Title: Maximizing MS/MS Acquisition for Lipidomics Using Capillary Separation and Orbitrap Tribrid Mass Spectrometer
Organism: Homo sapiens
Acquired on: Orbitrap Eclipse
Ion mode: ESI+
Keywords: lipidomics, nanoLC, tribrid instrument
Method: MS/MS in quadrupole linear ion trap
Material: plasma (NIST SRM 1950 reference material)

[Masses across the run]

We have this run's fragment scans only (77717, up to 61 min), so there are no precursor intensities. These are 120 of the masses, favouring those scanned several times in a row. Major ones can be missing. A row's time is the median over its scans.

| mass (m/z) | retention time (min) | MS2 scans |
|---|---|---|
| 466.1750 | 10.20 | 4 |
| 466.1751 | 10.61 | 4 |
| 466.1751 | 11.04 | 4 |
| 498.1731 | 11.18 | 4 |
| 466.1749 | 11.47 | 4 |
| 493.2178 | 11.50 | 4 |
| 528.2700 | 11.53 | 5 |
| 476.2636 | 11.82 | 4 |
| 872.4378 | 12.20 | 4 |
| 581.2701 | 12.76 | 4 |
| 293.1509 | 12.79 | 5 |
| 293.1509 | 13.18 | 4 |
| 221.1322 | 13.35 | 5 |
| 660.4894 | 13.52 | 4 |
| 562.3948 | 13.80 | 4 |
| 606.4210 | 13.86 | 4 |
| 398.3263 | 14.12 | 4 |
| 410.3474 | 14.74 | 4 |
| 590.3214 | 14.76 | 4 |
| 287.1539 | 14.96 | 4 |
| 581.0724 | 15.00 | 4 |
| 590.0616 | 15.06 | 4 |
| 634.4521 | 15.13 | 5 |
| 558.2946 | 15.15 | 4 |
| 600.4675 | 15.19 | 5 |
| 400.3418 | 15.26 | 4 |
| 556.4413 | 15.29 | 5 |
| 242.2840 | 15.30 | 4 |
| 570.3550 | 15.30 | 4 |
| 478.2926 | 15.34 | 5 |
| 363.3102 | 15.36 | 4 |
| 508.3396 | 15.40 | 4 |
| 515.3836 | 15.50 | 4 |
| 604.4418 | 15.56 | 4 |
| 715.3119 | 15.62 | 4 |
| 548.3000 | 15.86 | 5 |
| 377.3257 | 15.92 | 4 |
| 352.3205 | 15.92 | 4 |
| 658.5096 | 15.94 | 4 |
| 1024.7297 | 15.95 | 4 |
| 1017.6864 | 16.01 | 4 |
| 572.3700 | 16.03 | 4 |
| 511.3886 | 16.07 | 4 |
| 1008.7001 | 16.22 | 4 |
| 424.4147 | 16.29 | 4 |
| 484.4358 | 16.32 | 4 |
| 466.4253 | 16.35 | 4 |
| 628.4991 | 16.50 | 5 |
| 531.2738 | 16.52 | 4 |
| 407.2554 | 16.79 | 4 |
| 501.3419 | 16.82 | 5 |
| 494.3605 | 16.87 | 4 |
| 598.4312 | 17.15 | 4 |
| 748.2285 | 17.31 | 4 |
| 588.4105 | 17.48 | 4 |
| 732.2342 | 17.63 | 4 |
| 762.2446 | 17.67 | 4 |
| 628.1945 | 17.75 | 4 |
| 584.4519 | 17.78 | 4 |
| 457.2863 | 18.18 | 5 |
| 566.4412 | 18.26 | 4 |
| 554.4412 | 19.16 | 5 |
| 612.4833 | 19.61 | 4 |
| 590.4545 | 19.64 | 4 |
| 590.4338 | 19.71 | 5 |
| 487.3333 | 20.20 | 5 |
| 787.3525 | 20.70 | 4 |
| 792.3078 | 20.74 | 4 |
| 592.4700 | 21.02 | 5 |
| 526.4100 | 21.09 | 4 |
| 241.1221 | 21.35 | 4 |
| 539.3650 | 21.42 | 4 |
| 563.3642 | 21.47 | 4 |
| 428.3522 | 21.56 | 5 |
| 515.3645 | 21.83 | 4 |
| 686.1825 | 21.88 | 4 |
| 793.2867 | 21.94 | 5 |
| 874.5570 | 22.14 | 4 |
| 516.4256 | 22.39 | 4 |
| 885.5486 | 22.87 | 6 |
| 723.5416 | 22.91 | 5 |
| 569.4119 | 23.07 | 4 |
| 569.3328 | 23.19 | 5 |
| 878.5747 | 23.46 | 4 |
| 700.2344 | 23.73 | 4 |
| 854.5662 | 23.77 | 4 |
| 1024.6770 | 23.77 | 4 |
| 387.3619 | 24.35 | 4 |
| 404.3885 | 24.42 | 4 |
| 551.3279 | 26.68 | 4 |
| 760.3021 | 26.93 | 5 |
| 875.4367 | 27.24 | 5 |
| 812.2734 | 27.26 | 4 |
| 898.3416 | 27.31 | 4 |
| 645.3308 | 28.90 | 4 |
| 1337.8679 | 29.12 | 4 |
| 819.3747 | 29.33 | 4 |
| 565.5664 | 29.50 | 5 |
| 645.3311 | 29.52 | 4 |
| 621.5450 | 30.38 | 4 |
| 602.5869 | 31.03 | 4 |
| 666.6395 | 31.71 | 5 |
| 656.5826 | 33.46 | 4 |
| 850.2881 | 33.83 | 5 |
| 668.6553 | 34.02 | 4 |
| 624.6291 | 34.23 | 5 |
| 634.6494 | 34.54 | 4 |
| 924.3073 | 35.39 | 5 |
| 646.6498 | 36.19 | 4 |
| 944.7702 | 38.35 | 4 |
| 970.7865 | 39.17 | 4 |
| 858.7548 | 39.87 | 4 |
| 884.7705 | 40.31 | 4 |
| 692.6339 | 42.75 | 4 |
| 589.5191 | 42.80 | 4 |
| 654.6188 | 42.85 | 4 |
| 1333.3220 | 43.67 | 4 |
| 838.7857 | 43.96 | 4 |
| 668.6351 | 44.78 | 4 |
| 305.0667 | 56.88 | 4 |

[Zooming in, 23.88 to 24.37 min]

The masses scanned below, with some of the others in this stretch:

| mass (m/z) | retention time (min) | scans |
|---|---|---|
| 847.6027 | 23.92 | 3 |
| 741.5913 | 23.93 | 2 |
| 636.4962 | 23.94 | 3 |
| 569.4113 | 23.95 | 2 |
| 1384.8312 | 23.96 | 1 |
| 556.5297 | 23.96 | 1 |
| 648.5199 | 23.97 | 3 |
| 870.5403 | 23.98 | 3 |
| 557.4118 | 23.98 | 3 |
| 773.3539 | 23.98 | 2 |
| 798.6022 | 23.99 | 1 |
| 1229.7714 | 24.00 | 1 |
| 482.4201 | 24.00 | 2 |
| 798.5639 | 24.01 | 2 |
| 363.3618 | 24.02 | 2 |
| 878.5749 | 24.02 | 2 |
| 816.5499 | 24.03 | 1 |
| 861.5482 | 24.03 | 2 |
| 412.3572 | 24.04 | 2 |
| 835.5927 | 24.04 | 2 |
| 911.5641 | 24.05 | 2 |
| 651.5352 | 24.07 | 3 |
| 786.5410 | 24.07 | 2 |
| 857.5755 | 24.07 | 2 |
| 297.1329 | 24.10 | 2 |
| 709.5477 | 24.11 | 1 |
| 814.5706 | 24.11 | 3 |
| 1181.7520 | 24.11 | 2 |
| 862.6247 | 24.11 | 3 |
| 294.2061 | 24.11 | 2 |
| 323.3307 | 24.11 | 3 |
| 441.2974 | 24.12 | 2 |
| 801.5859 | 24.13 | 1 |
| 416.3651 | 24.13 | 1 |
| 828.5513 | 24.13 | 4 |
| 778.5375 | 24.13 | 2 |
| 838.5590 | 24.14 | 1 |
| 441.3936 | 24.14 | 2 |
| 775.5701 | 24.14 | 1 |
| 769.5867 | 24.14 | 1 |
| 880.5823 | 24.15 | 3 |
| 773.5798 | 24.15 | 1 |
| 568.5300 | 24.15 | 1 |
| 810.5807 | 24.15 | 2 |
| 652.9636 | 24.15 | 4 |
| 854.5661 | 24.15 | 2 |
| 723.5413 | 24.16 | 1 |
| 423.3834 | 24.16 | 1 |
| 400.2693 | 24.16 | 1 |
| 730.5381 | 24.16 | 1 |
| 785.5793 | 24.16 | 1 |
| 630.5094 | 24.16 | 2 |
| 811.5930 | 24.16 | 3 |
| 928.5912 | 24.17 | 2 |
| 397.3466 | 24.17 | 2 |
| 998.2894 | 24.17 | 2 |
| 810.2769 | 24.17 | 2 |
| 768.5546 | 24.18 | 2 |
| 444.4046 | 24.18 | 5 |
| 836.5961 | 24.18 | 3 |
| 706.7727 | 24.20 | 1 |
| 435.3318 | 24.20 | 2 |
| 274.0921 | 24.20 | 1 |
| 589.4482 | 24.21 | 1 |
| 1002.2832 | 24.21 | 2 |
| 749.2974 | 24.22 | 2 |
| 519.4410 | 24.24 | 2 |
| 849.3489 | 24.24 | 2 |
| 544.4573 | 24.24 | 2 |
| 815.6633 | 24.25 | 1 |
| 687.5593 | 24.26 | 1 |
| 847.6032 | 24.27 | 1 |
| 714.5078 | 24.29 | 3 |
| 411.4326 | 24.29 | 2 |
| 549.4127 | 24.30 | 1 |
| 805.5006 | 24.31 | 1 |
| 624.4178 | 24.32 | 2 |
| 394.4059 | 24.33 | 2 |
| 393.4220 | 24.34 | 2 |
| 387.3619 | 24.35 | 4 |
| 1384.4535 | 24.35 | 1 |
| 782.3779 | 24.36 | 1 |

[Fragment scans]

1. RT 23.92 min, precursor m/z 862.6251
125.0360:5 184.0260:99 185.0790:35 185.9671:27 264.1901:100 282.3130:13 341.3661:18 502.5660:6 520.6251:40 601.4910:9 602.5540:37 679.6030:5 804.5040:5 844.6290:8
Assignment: Ion formula probably C46H88NO13+. This scan alone may not settle the call. Much of the strong signal is not assigned to this ion.

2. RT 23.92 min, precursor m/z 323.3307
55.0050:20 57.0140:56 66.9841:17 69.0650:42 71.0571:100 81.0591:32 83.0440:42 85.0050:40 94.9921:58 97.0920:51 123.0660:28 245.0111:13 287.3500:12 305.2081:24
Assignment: Unknown.

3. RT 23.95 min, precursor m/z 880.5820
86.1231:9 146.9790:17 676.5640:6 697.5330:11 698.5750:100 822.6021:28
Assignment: Likely the lipid PC 42:8 (C50H84NO8P, [M+Na]+). This scan alone may not settle the call.

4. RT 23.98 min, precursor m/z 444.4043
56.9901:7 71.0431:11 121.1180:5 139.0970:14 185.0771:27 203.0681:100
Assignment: The ion is C26H54NO4+. This scan alone may not settle the call. Much of the strong signal is not assigned to this ion.

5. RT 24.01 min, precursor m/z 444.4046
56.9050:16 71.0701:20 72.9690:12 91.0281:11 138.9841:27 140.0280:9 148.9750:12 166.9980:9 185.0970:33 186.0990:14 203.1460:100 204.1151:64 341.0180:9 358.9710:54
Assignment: The ion is C26H54NO4+. This scan alone may not settle the call. Much of the strong signal is not assigned to this ion.

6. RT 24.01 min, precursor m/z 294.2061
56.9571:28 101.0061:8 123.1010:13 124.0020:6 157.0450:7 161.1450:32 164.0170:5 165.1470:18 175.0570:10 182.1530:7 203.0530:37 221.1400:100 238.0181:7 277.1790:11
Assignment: The ion is C17H28NO3+.

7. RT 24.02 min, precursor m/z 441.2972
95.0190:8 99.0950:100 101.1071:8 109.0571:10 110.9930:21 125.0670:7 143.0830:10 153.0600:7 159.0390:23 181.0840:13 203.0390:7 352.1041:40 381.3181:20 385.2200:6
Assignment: Unassigned.

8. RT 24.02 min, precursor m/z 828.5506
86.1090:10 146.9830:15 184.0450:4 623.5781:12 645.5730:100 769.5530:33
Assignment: Likely formula C46H80NO8P ([M+Na]+, ion C46H80NNaO8P+). Class: Glycerophospholipids. This scan alone may not settle the call.

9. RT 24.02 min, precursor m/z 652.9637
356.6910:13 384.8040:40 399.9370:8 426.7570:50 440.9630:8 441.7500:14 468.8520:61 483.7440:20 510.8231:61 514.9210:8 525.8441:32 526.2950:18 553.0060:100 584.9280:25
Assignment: Likely inorganic or metal-containing ion.

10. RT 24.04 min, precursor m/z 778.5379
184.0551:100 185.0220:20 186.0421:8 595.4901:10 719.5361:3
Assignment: The ion is C44H77NO8P+. This scan alone may not settle the call. Much of the strong signal is not assigned to this ion.

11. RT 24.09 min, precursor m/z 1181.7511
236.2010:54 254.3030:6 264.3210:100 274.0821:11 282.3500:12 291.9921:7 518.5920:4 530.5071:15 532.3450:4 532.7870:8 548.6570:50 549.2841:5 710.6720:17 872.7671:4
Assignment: Ion formula probably C59H109N2O21+. Much of the strong signal is not assigned to this ion.

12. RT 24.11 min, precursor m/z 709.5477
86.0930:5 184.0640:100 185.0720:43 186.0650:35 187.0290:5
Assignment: Formula candidates: C37H78N2O8P+, score 0.19.

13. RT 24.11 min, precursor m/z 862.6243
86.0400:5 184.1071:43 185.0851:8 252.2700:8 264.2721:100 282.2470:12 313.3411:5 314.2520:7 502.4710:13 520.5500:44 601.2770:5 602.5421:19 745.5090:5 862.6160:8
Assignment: Ion formula probably C46H88NO13+. Much of the strong signal is not assigned to this ion.

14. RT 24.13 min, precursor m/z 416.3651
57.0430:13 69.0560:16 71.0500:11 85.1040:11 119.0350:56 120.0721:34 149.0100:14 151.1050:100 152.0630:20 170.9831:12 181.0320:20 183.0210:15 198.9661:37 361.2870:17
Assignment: No confident match or formula.

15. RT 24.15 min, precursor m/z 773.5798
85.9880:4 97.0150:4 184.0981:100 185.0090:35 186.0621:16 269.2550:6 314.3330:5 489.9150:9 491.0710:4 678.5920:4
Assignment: Ion formula probably C42H82N2O8P+.

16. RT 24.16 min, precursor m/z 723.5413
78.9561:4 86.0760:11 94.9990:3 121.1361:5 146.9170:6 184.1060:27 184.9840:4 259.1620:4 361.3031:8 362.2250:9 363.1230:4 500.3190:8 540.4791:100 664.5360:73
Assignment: Ion formula probably C39H77N2NaO6P+.

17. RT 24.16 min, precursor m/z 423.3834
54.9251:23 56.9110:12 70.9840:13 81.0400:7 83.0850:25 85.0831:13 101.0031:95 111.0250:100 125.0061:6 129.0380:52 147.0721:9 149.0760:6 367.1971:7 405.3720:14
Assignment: Losses from the precursor: H2O to 405.3720.

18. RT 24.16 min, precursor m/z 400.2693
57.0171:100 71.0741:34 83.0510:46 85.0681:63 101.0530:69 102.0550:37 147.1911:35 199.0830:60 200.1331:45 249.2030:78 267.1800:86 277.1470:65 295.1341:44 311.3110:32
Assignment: Ion formula probably C21H38NO6+. Much of the strong signal is not assigned to this ion.

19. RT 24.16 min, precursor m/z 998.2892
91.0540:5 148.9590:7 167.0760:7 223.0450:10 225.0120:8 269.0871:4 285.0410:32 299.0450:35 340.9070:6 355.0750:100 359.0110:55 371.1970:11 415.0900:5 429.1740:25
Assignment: Likely siloxane background ion. This scan alone may not settle the call.

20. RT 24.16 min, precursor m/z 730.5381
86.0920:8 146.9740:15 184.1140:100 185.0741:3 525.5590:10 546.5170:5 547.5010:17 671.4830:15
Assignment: The ion is C40H77NO8P+. This scan alone may not settle the call. Much of the strong signal is not assigned to this ion.

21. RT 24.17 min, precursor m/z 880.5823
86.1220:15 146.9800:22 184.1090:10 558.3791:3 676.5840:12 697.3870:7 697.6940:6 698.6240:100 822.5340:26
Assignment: Likely the lipid PC 42:8 (C50H84NO8P, [M+Na]+). This scan alone may not settle the call.

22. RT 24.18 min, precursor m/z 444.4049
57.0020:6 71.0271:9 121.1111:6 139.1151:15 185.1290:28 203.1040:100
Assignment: Ion formula probably C26H54NO4+. Much of the strong signal is not assigned to this ion.

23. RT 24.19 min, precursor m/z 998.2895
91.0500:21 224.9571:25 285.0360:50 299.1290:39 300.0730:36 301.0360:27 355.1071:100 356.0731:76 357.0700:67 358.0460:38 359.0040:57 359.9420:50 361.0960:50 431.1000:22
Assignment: Likely siloxane background ion. This scan alone may not settle the call.

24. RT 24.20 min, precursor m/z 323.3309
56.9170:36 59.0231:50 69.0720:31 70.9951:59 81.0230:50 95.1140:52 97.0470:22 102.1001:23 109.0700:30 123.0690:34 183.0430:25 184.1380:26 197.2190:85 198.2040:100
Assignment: The ion is C22H43O+. This scan alone may not settle the call. Much of the strong signal is not assigned to this ion.

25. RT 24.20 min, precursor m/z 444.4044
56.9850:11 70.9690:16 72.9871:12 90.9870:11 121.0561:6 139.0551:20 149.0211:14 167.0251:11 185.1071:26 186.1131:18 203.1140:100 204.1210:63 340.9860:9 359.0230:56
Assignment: Ion formula probably C26H54NO4+.

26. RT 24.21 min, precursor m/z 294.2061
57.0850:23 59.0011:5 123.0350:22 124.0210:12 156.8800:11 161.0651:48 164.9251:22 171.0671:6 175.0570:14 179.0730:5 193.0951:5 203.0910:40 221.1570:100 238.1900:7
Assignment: Ion formula probably C17H28NO3+. Much of the strong signal is not assigned to this ion.

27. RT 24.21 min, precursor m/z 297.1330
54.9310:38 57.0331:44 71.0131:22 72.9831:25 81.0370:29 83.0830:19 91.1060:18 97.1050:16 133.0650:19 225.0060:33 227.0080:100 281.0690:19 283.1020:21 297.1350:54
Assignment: Not annotated.

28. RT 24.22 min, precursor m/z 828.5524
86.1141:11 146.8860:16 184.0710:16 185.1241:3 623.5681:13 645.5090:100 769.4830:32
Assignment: A weak lead: PC 38:6, C46H80NO8P, [M+Na]+. This scan alone may not settle the call.

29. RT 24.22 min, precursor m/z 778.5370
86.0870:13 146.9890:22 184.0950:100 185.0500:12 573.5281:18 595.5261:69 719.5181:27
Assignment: Ion formula probably C42H78NNaO8P+. This scan alone may not settle the call.

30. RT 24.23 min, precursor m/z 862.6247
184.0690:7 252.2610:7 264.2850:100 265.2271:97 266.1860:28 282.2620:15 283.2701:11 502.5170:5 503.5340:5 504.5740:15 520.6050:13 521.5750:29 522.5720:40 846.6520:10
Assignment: The ion is C46H88NO13+. This scan alone may not settle the call. Much of the strong signal is not assigned to this ion.

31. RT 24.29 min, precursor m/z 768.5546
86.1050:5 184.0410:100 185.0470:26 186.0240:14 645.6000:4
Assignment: Ion formula probably C43H79NO8P+.

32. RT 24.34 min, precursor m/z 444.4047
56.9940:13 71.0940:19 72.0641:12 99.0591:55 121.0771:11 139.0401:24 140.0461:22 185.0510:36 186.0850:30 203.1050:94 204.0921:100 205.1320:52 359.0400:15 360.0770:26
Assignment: Ion formula probably C26H54NO4+.

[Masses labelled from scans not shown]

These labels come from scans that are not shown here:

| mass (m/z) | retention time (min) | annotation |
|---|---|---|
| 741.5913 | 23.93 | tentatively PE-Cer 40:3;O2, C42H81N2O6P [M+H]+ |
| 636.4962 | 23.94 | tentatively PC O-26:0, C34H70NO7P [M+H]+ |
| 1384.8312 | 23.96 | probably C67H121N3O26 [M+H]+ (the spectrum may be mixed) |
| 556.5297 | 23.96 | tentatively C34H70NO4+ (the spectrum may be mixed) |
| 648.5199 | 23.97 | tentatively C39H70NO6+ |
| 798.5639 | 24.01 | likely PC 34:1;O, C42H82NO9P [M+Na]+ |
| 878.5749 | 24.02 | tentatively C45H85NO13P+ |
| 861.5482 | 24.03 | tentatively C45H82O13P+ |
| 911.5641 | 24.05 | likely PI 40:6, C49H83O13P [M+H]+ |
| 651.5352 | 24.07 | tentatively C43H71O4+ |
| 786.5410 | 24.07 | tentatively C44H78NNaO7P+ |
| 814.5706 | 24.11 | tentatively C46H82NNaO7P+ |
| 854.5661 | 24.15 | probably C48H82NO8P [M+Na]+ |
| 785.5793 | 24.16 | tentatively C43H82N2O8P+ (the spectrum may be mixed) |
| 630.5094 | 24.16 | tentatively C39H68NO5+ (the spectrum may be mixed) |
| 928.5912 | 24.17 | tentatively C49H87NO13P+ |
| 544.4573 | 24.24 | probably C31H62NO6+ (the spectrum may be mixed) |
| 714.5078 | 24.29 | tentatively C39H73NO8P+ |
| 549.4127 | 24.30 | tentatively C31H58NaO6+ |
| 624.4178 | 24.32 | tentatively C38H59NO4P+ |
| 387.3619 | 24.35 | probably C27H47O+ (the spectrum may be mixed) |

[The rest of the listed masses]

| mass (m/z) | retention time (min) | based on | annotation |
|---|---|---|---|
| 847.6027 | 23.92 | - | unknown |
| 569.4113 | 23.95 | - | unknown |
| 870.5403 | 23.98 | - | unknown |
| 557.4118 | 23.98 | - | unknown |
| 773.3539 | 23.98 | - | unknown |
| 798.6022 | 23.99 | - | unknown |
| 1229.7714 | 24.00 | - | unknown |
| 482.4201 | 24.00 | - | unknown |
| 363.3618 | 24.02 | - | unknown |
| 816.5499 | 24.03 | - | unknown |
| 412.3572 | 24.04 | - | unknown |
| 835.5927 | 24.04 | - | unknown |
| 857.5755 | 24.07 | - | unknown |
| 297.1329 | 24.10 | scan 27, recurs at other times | unknown (perhaps background, or a peak's tail) |
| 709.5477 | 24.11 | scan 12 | unknown |
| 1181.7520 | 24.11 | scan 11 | tentatively C59H109N2O21+ (the spectrum may be mixed) |
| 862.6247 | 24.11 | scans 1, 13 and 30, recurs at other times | tentatively C46H88NO13+ (the spectrum may be mixed) (perhaps background, or a peak's tail) |
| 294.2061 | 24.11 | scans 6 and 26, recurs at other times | probably C17H28NO3+ (perhaps background, or a peak's tail) |
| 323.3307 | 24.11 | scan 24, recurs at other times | probably C22H43O+ (the spectrum may be mixed) (perhaps background, or a peak's tail) |
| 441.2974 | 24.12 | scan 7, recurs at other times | unknown (perhaps background, or a peak's tail) |
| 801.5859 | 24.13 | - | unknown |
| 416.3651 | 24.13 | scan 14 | unknown |
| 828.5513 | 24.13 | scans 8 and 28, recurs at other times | tentatively PC 38:6, C46H80NO8P [M+Na]+ (perhaps background, or a peak's tail) |
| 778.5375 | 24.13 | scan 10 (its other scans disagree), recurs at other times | probably C44H77NO8P+ (the spectrum may be mixed) (perhaps background, or a peak's tail) |
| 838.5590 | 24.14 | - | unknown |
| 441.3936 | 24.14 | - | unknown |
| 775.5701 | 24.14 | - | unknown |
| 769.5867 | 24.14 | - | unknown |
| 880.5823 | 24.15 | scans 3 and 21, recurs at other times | likely PC 42:8, C50H84NO8P [M+Na]+ (perhaps background, or a peak's tail) |
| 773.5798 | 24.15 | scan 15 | tentatively C42H82N2O8P+ |
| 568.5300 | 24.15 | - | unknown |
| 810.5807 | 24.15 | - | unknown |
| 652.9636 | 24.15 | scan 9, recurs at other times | probably an inorganic or metal-containing ion (perhaps background, or a peak's tail) |
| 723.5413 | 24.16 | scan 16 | tentatively C39H77N2NaO6P+ |
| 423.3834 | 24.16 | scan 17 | unknown |
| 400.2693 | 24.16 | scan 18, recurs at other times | tentatively C21H38NO6+ (the spectrum may be mixed) (perhaps background, or a peak's tail) |
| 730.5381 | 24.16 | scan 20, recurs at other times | probably C40H77NO8P+ (the spectrum may be mixed) (perhaps background, or a peak's tail) |
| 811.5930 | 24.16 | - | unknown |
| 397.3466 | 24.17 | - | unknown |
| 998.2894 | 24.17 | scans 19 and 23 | probably a siloxane background ion |
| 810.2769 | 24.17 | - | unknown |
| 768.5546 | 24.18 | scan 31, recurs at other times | tentatively C43H79NO8P+ (perhaps background, or a peak's tail) |
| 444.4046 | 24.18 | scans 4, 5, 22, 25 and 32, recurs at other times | probably C26H54NO4+ (the spectrum may be mixed) (perhaps background, or a peak's tail) |
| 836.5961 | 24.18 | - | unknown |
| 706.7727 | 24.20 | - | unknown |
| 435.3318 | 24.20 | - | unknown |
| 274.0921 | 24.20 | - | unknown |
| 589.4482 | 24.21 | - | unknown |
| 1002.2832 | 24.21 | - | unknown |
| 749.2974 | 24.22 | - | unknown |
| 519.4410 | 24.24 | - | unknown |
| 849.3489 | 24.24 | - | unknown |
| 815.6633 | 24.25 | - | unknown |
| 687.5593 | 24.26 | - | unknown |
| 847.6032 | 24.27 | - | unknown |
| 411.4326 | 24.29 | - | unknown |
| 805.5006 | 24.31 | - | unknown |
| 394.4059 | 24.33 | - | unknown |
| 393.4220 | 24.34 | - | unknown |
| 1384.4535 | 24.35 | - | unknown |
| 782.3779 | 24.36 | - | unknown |